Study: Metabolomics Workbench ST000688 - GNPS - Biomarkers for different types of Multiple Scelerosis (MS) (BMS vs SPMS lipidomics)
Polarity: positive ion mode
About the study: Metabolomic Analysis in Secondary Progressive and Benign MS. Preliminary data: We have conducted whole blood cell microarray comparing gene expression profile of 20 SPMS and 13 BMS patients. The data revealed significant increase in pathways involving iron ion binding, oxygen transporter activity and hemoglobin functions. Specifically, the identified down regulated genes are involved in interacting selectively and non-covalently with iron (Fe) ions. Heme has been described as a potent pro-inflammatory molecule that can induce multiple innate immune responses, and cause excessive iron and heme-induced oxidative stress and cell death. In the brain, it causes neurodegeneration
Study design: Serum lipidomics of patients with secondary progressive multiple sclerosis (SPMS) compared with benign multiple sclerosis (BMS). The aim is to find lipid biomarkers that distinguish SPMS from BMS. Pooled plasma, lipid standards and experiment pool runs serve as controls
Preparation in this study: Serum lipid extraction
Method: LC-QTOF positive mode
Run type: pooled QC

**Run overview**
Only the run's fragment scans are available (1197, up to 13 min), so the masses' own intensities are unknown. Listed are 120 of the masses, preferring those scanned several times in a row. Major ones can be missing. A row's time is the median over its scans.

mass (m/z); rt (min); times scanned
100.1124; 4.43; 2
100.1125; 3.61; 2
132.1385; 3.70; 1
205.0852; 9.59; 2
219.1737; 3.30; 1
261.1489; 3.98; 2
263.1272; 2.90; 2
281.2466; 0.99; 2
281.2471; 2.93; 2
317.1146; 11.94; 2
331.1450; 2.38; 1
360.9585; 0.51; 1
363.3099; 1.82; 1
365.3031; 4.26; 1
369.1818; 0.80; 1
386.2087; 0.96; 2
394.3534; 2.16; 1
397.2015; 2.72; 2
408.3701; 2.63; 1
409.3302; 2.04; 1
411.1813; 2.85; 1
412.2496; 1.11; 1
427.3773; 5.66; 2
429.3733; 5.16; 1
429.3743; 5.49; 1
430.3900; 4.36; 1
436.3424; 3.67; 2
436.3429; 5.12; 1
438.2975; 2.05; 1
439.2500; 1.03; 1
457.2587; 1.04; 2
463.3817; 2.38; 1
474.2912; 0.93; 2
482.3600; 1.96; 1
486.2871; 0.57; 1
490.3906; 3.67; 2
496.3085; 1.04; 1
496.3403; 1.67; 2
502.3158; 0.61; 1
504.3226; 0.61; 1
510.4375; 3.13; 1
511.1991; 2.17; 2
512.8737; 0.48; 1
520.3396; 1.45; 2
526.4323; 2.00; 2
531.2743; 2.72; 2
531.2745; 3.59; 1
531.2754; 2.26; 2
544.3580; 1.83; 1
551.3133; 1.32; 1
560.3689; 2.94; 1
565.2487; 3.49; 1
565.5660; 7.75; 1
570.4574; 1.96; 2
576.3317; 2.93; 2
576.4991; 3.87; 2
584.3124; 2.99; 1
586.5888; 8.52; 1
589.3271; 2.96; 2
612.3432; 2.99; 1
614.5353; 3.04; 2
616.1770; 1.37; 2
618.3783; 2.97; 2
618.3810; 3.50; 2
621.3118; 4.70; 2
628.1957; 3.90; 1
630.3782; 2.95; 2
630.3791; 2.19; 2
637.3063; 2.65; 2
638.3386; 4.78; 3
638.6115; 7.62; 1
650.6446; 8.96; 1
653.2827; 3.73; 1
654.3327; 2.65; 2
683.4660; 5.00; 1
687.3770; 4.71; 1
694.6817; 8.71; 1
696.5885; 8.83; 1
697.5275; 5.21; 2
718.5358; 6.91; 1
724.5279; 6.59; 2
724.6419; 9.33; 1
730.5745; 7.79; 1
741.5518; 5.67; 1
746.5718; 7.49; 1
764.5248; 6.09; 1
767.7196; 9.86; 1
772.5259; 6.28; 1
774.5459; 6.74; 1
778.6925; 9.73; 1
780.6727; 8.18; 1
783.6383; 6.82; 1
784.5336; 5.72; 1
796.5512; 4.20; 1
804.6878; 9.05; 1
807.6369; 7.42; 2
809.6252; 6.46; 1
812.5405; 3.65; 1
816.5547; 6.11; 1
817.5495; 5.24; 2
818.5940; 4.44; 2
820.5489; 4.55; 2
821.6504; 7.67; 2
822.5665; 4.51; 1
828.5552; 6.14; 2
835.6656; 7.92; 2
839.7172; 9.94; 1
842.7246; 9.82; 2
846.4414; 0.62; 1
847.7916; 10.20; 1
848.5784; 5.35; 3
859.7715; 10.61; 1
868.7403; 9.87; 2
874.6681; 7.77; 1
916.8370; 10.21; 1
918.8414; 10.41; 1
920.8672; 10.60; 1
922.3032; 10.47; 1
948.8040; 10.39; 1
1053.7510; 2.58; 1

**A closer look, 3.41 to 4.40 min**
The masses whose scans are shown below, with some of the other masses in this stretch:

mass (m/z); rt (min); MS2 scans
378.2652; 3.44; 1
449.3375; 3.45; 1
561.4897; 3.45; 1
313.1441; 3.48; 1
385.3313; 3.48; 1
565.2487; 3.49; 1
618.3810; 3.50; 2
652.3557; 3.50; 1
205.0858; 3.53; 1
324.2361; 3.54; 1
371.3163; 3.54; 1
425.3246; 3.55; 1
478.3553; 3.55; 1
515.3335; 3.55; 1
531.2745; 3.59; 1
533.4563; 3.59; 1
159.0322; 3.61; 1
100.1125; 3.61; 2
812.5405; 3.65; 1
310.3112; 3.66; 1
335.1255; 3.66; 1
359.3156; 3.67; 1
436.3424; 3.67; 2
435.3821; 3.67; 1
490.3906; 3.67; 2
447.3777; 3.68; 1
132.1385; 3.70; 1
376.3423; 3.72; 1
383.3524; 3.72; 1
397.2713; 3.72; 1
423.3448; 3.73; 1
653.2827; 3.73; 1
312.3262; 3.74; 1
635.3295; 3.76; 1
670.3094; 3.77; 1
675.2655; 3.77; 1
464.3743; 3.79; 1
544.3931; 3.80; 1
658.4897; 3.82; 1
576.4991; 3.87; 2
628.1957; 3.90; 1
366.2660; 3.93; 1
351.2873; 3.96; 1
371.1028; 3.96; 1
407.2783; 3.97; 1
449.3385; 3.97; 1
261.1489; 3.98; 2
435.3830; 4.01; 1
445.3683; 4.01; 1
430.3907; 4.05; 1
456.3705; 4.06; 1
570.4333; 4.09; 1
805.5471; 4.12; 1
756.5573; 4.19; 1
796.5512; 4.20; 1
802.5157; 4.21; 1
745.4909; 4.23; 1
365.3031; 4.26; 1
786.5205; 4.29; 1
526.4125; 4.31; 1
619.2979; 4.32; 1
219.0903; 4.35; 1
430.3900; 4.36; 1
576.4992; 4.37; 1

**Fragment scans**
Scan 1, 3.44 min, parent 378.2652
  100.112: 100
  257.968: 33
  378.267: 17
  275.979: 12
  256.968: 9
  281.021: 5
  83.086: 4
C22H36NO4+; most likely C22H35NO4 as [M+H]+. No structure assigned. Confidence 0.91. Class: Benzene and substituted derivatives.

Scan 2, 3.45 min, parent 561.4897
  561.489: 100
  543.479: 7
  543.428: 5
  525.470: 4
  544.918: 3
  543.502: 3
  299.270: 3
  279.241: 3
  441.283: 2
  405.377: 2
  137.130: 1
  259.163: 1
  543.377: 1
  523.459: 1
Precursor loses H2O to 543.479, 2 H2O to 525.470. Ion formula probably C36H65O4+.

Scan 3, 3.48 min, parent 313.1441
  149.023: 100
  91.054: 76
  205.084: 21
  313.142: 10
Composition C19H21O4+; not identified further. Confidence 1.00. Class: Benzene and substituted derivatives. May be an in-source fragment.

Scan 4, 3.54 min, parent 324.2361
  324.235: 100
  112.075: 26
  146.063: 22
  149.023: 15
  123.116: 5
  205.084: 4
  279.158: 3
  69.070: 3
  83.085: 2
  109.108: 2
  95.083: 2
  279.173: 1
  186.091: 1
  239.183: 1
Low-mass fragments fit 83.085 C6H11+, 69.070 C5H9+.

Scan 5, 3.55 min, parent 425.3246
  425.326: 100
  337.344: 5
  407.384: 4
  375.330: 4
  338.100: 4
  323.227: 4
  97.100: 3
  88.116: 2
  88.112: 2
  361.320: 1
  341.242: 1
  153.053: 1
Composition C23H46NaO5+; not identified further. Another ion of the same compound would help confirm this.

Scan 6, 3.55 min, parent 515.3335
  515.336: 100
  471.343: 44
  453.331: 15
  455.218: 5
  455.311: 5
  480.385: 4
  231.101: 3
Precursor loses CO2 to 471.343, C2H4O2 to 455.311. Ion formula probably C29H48NaO6+. Confidence 0.63.

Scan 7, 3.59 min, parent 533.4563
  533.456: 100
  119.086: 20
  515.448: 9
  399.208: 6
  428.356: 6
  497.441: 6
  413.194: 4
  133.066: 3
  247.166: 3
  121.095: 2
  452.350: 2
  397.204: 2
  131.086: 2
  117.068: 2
Ion formula probably C34H61O4+. A better scan would help confirm this. Confidence 0.78.

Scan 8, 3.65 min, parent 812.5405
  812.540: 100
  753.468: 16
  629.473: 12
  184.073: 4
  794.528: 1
Precursor loses C3H9N to 753.468. Ion formula probably C42H80NNaO10P+. Confidence 0.86. Class: Glycerophospholipids. Another ion of the same compound would help confirm this.

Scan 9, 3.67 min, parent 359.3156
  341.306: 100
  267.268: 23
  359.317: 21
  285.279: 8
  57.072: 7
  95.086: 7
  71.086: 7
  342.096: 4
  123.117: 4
Level 3: C21H42O4 | [M+H]+ | MG 18:0 or isomer. The spectrum gives chain length, not branching or attachment site. Compound class: monoacylglycerol.

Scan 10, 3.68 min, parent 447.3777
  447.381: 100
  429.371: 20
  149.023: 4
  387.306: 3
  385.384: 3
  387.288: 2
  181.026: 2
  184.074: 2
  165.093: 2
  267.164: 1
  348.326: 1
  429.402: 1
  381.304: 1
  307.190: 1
Tentative formulas, best first: C24H51N2O5+, score 0.25.

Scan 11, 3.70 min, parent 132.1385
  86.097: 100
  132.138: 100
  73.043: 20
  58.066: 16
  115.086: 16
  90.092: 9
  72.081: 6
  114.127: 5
C7H18NO+; most likely C7H17NO as [M+H]+. No structure assigned. Confidence 0.91. Class: Organonitrogen compounds.

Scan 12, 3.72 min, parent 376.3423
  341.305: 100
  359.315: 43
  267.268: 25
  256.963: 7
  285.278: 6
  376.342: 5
Appears at about the same time as scan 9, and together they fit one molecule, C21H42O4, as [M+H]+ there and [M+NH4]+ here. The ion is then C21H46NO4+.

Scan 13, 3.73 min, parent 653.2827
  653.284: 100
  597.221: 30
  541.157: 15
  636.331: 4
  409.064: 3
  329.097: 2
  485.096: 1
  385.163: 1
Level 4: C36H40F3N2O6+.

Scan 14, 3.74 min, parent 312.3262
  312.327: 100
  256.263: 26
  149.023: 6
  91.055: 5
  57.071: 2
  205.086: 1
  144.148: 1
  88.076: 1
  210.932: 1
Precursor loses C4H8 to 256.263. Ion formula probably C20H42NO+. Confidence 0.79.

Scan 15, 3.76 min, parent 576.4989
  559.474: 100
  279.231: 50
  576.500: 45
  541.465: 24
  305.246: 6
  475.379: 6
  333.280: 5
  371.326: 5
C36H66NO4+; most likely C36H62O4 as [M+NH4]+. No structure assigned. Confidence 0.95.

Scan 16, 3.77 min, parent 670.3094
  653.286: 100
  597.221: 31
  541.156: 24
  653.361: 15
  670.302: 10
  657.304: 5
No annotation.

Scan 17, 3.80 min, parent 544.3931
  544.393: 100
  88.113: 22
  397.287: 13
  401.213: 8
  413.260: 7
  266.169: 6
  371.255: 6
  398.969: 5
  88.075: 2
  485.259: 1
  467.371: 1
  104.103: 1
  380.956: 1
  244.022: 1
Low-mass fragments fit 88.113 C5H14N+, 88.075 C4H10NO+.

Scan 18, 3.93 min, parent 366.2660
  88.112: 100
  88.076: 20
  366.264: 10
Ion formula probably C21H36NO4+. A better scan would help confirm this. Confidence 0.64.

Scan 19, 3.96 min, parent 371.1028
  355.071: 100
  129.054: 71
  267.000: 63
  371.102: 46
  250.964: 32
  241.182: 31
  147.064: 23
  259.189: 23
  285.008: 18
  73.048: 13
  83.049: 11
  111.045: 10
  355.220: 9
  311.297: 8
Likely siloxane background ion. Confidence 0.95.

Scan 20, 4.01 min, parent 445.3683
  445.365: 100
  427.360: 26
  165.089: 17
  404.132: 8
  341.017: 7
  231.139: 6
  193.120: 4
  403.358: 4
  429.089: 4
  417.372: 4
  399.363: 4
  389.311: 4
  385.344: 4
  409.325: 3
Precursor loses CO to 417.372, C2H2O to 403.358, CH2O2 to 399.363, C2H4O2 to 385.344. Composition C29H49O3+; not identified further.

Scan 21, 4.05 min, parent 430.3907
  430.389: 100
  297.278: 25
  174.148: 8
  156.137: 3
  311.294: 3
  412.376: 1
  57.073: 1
C25H52NO4+; most likely C25H51NO4 as [M+H]+. No structure assigned. Confidence 0.96. Class: Fatty Acyls.
Candidates for C25H51NO4 [M+H]+, with the chance of each:
CCCCCCCCCCCCCCCC(=O)OC(C)CN(CC(C)O)CC(C)O (in silico), p=0.17
not listed, p=0.83

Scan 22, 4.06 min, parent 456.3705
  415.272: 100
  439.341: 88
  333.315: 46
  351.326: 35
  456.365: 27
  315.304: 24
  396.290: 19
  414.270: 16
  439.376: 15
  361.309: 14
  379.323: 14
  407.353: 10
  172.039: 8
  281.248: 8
Precursor loses NH3 to 439.341. C26H50NO5+; most likely C26H46O5 as [M+NH4]+. No structure assigned. Confidence 0.86.
Candidates for C26H46O5 [M+NH4]+, with the chance of each:
CCCCCCCCCCCCCCCCCC=C1CC(CO)(COC(C)=O)OC1=O, p=0.23
not listed, p=0.77

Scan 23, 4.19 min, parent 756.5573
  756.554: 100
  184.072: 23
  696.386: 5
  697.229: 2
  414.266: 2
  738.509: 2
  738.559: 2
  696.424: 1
Level 3: PC 34:3 | C42H78NO8P | [M+H]+. Only the total of carbons and double bonds is known.

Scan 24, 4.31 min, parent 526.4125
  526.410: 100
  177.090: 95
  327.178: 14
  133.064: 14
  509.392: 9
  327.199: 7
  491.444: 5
Tentative formulas, best first: C30H56NO6+, score 0.91. Top candidate: [M+H]+ of C30H55NO6.

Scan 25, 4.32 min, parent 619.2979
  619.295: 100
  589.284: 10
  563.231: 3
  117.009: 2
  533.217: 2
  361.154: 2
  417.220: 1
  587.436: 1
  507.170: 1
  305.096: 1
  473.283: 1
Precursor loses CH2O to 589.284, C4H8 to 563.231.

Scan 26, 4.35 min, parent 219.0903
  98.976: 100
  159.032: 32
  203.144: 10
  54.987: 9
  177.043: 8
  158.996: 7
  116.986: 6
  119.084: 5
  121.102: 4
Likely metal adduct ion. Confidence 0.71.

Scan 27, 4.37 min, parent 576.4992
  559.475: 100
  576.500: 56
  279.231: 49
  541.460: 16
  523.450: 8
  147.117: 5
C36H66NO4+; most likely C36H62O4 as [M+NH4]+. No structure assigned. Confidence 0.96.

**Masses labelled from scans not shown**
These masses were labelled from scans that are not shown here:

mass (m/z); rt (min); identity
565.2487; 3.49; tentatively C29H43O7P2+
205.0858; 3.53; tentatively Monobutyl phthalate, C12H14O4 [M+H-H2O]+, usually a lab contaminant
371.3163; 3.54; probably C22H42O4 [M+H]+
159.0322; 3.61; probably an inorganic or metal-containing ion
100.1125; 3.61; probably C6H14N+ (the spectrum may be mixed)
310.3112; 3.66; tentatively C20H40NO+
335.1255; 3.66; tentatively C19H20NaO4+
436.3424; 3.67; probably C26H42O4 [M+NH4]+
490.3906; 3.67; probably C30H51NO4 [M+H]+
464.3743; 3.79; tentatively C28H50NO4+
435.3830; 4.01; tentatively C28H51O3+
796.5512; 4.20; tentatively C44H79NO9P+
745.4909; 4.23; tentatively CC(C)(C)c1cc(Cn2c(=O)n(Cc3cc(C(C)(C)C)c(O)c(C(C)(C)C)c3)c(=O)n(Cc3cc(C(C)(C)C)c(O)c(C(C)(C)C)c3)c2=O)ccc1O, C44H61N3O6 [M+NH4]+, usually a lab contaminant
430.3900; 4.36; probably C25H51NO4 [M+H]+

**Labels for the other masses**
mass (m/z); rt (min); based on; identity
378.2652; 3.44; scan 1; probably C22H35NO4 [M+H]+
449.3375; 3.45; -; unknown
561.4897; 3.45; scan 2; tentatively C36H65O4+
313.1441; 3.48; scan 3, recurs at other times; C19H21O4+ (perhaps background, or a peak's tail)
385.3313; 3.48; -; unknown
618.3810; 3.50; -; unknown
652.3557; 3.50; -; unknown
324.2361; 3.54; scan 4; unknown
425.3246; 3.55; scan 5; probably C23H46NaO5+
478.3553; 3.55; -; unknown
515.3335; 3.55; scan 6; tentatively C29H48NaO6+
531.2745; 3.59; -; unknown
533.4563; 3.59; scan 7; tentatively C34H61O4+
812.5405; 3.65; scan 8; tentatively C42H80NNaO10P+
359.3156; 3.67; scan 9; tentatively MG 18:0 or an isomer, C21H42O4 [M+H]+
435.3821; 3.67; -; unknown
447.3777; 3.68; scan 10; unknown
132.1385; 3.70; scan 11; probably C7H17NO [M+H]+
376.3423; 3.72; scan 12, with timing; probably [M+NH4]+ of the molecule that gives 359.3156 (tentatively MG 18:0 or an isomer)
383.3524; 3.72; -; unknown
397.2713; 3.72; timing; probably [M+K]+ of the molecule that gives 359.3156 (tentatively MG 18:0 or an isomer)
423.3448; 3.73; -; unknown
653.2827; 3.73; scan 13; C36H40F3N2O6+
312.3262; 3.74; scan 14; tentatively C20H42NO+
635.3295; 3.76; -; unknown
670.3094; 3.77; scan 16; unknown
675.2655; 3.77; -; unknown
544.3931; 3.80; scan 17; unknown
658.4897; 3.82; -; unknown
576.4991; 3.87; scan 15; probably C36H62O4 [M+NH4]+
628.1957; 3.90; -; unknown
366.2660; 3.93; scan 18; tentatively C21H36NO4+
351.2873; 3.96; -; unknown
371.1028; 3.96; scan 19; probably a siloxane background ion
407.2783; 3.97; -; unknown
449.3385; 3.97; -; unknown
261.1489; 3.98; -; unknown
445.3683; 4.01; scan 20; probably C29H49O3+
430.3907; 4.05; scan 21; probably C25H51NO4 [M+H]+
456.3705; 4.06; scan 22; probably C26H46O5 [M+NH4]+
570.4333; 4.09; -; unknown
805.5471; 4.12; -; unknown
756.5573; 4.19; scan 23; PC 34:3, C42H78NO8P [M+H]+
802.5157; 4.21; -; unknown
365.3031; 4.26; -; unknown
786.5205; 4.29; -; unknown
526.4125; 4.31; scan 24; unknown
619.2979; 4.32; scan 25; unknown
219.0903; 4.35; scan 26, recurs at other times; probably a metal adduct ion (perhaps background, or a peak's tail)
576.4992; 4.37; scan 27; probably C36H62O4 [M+NH4]+

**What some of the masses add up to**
- At 3.67 min, 3 masses probably come from one molecule, tentatively MG 18:0 or an isomer (C21H42O4): 359.3156 [M+H]+, 376.3423 [M+NH4]+ and 397.2713 [M+K]+.